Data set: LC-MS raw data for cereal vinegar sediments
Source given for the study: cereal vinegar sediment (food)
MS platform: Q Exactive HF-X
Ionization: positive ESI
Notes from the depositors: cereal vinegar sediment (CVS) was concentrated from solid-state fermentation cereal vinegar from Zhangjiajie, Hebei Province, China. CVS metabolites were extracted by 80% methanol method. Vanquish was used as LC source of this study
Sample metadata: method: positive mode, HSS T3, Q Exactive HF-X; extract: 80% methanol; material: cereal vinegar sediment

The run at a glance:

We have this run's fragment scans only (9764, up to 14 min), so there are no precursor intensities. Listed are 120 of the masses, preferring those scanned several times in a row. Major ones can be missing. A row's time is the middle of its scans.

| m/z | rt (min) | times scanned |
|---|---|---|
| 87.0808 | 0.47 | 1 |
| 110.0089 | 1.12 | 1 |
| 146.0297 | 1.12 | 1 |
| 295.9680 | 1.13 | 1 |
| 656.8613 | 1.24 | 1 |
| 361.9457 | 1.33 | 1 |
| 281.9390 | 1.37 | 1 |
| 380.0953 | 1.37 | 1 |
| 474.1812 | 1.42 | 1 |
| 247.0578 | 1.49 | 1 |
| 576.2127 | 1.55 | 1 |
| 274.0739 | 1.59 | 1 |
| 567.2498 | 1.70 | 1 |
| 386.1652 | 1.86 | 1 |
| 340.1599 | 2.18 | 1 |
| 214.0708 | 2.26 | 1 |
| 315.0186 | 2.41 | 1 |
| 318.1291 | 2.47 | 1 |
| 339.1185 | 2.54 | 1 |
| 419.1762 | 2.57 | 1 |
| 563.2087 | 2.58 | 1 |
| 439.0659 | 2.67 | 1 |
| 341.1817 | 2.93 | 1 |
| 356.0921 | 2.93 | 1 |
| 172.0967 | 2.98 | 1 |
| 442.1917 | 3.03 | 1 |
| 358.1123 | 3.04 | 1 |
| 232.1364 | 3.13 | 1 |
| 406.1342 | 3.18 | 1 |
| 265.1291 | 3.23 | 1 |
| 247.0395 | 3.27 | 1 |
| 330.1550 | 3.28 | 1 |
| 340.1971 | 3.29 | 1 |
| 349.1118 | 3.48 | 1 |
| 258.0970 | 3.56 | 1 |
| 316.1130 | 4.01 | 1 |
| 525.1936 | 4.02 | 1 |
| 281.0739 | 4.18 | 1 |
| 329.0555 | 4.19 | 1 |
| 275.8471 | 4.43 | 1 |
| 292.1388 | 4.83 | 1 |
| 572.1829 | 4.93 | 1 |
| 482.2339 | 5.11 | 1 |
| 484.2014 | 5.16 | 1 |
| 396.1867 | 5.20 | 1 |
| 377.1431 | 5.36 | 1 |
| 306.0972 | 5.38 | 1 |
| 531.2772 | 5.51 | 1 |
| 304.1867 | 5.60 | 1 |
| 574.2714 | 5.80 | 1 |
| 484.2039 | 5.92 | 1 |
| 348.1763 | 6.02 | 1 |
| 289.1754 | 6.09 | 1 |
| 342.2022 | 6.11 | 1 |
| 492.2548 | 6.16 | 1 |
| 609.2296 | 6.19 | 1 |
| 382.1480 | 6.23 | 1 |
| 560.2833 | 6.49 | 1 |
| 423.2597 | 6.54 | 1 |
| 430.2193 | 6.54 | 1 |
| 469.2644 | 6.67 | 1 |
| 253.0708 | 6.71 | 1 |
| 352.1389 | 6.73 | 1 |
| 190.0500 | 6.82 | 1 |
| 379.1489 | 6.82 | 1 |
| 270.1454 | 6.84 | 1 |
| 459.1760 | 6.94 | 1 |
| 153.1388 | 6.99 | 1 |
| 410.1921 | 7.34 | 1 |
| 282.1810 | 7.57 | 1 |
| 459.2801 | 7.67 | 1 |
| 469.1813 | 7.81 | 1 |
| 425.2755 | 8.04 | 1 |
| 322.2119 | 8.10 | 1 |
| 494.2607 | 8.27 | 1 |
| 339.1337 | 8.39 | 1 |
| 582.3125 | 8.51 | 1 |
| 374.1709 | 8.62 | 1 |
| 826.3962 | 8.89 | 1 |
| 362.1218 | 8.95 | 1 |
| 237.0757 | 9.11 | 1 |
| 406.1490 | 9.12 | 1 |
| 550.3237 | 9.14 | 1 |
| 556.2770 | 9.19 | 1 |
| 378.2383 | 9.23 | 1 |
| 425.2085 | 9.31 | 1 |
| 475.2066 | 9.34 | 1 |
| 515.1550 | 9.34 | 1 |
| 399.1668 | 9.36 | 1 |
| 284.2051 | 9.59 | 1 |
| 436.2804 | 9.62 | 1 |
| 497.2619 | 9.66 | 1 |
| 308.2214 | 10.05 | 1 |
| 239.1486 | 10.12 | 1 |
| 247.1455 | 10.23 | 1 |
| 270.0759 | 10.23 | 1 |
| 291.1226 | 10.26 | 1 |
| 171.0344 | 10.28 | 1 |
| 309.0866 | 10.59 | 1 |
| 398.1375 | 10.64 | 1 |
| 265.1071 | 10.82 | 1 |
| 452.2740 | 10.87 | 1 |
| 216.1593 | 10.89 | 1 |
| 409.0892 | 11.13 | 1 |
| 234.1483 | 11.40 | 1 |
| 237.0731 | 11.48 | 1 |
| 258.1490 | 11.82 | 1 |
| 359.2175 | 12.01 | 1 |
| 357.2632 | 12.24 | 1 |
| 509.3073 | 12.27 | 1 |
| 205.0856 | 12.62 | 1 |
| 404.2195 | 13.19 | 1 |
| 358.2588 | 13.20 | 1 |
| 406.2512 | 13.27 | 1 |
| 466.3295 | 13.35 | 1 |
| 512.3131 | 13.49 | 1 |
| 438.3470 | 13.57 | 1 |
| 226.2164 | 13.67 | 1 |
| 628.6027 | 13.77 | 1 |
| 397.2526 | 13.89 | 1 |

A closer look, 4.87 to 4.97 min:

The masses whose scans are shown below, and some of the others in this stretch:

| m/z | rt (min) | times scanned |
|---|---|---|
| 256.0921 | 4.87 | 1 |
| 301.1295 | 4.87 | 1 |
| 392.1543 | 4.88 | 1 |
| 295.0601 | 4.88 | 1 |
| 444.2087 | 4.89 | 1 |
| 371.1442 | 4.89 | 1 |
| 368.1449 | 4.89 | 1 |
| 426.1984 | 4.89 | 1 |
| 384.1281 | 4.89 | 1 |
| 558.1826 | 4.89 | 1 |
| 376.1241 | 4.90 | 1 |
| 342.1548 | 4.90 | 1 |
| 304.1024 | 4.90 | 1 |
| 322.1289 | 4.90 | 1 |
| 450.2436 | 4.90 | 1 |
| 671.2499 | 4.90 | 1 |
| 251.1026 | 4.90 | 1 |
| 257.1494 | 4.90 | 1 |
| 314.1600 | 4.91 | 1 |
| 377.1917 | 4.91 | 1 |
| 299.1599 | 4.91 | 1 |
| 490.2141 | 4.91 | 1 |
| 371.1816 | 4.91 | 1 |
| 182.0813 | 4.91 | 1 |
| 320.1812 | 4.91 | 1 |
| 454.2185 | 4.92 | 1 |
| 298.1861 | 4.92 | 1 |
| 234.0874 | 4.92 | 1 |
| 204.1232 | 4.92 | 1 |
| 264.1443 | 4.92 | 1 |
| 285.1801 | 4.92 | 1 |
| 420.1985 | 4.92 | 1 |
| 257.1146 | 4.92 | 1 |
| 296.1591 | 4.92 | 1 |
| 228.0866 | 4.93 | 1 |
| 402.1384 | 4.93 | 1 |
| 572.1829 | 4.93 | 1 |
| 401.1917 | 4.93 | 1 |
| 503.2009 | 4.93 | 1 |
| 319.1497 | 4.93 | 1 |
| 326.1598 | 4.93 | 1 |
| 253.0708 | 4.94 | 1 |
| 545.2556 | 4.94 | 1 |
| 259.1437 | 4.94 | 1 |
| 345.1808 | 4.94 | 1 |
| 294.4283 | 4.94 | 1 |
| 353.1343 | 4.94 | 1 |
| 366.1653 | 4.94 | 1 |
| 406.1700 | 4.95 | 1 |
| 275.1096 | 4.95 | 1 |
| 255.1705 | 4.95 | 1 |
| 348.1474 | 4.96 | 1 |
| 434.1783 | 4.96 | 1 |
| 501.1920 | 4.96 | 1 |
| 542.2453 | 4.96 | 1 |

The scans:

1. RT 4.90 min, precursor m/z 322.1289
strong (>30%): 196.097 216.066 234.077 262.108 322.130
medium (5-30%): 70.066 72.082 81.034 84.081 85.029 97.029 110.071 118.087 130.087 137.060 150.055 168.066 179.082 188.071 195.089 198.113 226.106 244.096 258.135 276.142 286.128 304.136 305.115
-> Peaks explained: 262.108 C14H16NO4+, 234.077 C12H12NO4+, 196.097 C10H14NO3+. Composition C16H20NO6+; not identified further.

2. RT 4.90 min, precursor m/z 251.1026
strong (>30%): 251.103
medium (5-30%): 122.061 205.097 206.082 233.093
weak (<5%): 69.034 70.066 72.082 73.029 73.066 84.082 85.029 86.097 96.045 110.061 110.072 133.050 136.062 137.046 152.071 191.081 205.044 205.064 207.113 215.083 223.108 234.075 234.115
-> Peaks explained: 233.093 C12H13N2O3+, 206.082 C11H12NO3+, 205.097 C11H13N2O2+. Composition C12H15N2O4+; not identified further.

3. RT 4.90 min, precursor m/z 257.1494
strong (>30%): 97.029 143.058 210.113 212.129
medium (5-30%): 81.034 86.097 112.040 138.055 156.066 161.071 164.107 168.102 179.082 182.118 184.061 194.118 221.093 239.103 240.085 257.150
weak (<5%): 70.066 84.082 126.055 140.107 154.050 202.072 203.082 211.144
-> Tentative composition C12H21N2O4+. Another ion of the same compound would help confirm this.

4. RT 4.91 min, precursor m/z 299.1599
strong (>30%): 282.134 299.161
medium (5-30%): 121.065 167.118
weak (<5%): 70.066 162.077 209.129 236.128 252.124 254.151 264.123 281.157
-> Fragment formulas: 282.134 C14H20NO5+, 252.124 C13H18NO4+, 209.129 C11H17N2O2+, 167.118 C9H15N2O+, 162.077 C6H12NO4+, 121.065 C8H9O+. Composition C14H23N2O5+; not identified further.

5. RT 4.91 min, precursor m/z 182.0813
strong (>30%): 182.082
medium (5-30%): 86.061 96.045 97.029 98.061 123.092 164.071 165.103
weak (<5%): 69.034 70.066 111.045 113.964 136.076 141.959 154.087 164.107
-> Assigned ions: 164.071 C9H10NO2+, 86.061 C4H8NO+. Composition C9H12NO3+; not identified further. May be an in-source fragment.

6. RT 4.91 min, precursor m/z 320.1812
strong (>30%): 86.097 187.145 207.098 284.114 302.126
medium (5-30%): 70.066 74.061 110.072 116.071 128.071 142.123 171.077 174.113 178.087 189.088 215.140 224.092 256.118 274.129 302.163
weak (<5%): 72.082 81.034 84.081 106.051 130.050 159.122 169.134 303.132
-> Fragment formulas: 187.145 C9H19N2O2+, 86.097 C5H12N+. C13H26N3O6+; most likely C13H25N3O6 as [M+H]+. No structure assigned.

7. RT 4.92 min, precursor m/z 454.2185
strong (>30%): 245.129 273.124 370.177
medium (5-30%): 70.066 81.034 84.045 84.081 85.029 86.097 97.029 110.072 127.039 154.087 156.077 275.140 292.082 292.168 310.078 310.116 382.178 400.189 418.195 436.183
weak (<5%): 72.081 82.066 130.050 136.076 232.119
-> Mass differences fit 3 H2O to 400.189, C6H10O5 to 292.168. Fragments with one fitting formula: 154.087 C8H12NO2+, 110.072 C5H8N3+, 97.029 C5H5O2+, 85.029 C4H5O2+, 70.066 C4H8N+. Ranked ion formulas (unconfirmed): C21H32N3O8+ 0.18. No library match.

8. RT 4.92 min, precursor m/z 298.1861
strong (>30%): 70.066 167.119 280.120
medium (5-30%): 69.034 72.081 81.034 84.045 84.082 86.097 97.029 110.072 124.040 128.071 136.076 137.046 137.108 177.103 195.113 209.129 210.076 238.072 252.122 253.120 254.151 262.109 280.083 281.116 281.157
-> Tentative composition C12H28NO7+. The call may need more than this one scan.

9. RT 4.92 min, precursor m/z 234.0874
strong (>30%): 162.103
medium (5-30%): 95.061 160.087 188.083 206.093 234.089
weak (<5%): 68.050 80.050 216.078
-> Fragment formulas: 206.093 C10H12N3O2+, 162.103 C9H12N3+, 95.061 C5H7N2+. Composition C11H12N3O3+; not identified further.
Structure candidates for C11H11N3O3 [M+H]+, most likely first: O=Cc1cccn1C(Cc1cnc[nH]1)C(=O)O (in silico), p=16% | other, p=84%

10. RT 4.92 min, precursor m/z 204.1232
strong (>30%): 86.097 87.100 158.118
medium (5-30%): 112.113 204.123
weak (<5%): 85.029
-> Peaks explained: 158.118 C8H16NO2+, 112.113 C7H14N+, 86.097 C5H12N+, 85.029 C4H5O2+. Composition C9H18NO4+; not identified further.

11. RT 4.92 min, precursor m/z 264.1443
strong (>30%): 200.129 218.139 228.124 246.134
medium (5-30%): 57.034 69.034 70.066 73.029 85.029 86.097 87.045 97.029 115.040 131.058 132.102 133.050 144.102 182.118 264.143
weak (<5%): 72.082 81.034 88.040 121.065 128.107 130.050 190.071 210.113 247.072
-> Assigned product ions: 246.134 C11H20NO5+, 228.124 C11H18NO4+, 200.129 C10H18NO3+. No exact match. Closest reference: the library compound, CC(C)CC(NC(C=O)C(O)C(O)C(O)CO)C(=O)O ([M+H]+ 294.1547), shifted by -30.0106 (-CH2O). That gives C11H21NO6 ([M+H]+). The link is tentative.

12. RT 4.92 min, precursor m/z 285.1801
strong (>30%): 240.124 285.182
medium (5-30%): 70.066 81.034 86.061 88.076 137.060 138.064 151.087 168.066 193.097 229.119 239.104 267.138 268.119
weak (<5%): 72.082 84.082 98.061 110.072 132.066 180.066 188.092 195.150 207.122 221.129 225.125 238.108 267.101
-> Mass differences fit C2H7N to 240.124, C4H8 to 229.119. Fragments with one fitting formula: 168.066 C8H10NO3+, 88.076 C4H10NO+, 86.061 C4H8NO+, 81.034 C5H5O+, 70.066 C4H8N+. No formula scored well. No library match.

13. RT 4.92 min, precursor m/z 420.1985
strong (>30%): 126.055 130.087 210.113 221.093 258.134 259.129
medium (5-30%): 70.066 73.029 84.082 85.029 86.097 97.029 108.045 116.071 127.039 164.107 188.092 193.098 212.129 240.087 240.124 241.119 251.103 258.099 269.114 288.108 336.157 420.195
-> Fragments with one fitting formula: 130.087 C6H12NO2+, 126.055 C6H8NO2+, 116.071 C5H10NO2+, 97.029 C5H5O2+, 85.029 C4H5O2+. No formula scored well. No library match.

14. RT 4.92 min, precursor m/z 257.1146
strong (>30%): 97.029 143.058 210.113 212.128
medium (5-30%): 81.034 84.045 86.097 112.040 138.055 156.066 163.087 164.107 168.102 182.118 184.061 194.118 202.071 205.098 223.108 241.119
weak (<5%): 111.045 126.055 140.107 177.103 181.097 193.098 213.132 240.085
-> Fragments with one fitting formula: 138.055 C7H8NO2+, 112.040 C5H6NO2+, 97.029 C5H5O2+, 86.097 C5H12N+, 81.034 C5H5O+. No formula scored well. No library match.

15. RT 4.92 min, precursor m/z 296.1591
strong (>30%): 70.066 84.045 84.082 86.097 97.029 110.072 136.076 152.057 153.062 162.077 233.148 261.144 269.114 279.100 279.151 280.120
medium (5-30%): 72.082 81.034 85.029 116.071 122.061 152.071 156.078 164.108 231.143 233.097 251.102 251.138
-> Mass differences fit C2H7N to 251.102. Fragments with one fitting formula: 110.072 C5H8N3+, 86.097 C5H12N+, 84.082 C5H10N+, 84.045 C4H6NO+, 70.066 C4H8N+. No formula scored well. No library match.

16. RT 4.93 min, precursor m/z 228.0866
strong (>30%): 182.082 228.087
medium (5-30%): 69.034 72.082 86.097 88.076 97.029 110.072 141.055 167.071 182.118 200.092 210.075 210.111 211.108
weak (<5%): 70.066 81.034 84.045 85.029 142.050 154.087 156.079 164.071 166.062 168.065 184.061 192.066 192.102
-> Peaks explained: 182.082 C9H12NO3+, 97.029 C5H5O2+. Composition C10H14NO5+; not identified further.

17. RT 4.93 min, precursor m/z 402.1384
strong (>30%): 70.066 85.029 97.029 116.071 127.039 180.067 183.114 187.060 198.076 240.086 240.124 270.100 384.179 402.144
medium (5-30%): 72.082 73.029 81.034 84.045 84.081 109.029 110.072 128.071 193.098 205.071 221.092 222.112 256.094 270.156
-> Tentative composition C17H24NO10+. This scan alone may not settle the call.

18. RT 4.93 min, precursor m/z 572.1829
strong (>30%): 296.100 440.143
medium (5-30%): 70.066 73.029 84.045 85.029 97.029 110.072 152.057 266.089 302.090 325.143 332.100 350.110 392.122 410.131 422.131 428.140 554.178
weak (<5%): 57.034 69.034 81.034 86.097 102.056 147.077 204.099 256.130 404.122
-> Mass differences fit C5H8O4 to 440.143, C6H10O5 to 410.131. Fragments with one fitting formula: 110.072 C5H8N3+, 97.029 C5H5O2+, 85.029 C4H5O2+, 73.029 C3H5O2+, 70.066 C4H8N+. Ranked ion formulas (unconfirmed): C22H30N5O13+ 0.40. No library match.

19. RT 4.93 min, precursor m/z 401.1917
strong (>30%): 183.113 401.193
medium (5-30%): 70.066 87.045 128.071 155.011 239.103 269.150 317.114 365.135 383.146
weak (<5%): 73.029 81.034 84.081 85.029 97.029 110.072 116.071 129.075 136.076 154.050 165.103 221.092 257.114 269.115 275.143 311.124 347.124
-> Fragments with one fitting formula: 136.076 C8H10NO+, 128.071 C6H10NO2+, 87.045 C4H7O2+, 84.081 C5H10N+, 70.066 C4H8N+. No formula scored well. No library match.

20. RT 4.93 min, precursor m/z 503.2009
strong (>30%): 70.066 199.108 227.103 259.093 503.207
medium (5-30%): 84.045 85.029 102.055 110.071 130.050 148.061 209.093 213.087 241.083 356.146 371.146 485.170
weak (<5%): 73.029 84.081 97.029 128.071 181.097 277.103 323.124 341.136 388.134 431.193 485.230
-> C20H31N4O11+; most likely C20H30N4O11 as [M+H]+. No structure assigned.

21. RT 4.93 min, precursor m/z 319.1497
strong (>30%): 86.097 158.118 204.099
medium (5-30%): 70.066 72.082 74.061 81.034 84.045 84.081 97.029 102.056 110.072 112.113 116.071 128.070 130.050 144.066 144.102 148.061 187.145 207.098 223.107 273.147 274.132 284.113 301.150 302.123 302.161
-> Mass differences fit C8H13NO5 to 116.071. Tentative composition C13H23N2O7+.

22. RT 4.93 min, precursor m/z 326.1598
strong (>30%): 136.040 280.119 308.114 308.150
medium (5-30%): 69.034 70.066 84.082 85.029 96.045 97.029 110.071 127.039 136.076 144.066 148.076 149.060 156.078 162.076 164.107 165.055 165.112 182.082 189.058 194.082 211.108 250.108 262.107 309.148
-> Mass differences fit H2O to 308.150, C2H6O to 280.119. Tentative composition C16H24NO6+. The call may need more than this one scan.

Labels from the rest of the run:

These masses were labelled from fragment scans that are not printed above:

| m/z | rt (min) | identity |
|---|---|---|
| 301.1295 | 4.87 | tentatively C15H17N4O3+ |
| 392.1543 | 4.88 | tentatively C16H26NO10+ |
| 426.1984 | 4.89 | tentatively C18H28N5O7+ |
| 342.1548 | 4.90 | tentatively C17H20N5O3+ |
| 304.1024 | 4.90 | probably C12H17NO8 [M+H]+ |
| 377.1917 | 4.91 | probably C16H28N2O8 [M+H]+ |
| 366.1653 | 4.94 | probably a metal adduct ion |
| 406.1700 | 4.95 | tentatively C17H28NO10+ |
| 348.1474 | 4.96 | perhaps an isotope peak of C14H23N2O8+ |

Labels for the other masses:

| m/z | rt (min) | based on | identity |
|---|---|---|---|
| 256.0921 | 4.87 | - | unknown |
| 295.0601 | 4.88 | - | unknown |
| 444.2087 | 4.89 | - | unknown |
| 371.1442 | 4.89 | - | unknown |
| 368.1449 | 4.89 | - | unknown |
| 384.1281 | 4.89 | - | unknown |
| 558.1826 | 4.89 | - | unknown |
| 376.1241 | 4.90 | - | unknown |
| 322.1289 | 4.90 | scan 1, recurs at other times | C16H20NO6+ (perhaps background, or a peak's tail) |
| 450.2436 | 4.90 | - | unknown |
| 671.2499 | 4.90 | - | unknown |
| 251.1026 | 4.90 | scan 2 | C12H15N2O4+ |
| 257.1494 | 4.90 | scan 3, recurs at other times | tentatively C12H21N2O4+ (perhaps background, or a peak's tail) |
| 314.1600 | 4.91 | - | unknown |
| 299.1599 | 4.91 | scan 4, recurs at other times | C14H23N2O5+ (perhaps background, or a peak's tail) |
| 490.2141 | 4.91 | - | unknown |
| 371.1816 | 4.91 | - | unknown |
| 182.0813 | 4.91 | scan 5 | C9H12NO3+ |
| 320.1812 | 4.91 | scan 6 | probably C13H25N3O6 [M+H]+ |
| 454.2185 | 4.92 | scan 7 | unknown |
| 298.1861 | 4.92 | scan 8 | tentatively C12H28NO7+ |
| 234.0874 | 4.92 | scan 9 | C11H12N3O3+ |
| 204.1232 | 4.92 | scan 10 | C9H18NO4+ |
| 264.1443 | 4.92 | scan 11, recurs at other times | probably C11H21NO6 [M+H]+ (perhaps background, or a peak's tail) |
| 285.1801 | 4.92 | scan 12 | unknown |
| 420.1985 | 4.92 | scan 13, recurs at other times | unknown (perhaps background, or a peak's tail) |
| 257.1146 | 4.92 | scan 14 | unknown |
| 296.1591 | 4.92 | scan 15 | unknown |
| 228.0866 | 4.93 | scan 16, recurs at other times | C10H14NO5+ (perhaps background, or a peak's tail) |
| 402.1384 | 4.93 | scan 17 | tentatively C17H24NO10+ |
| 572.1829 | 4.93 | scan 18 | unknown |
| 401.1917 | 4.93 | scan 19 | unknown |
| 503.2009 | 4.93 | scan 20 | probably C20H30N4O11 [M+H]+ |
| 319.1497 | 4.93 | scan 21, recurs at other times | tentatively C13H23N2O7+ (perhaps background, or a peak's tail) |
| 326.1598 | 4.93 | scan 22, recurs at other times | tentatively C16H24NO6+ (perhaps background, or a peak's tail) |
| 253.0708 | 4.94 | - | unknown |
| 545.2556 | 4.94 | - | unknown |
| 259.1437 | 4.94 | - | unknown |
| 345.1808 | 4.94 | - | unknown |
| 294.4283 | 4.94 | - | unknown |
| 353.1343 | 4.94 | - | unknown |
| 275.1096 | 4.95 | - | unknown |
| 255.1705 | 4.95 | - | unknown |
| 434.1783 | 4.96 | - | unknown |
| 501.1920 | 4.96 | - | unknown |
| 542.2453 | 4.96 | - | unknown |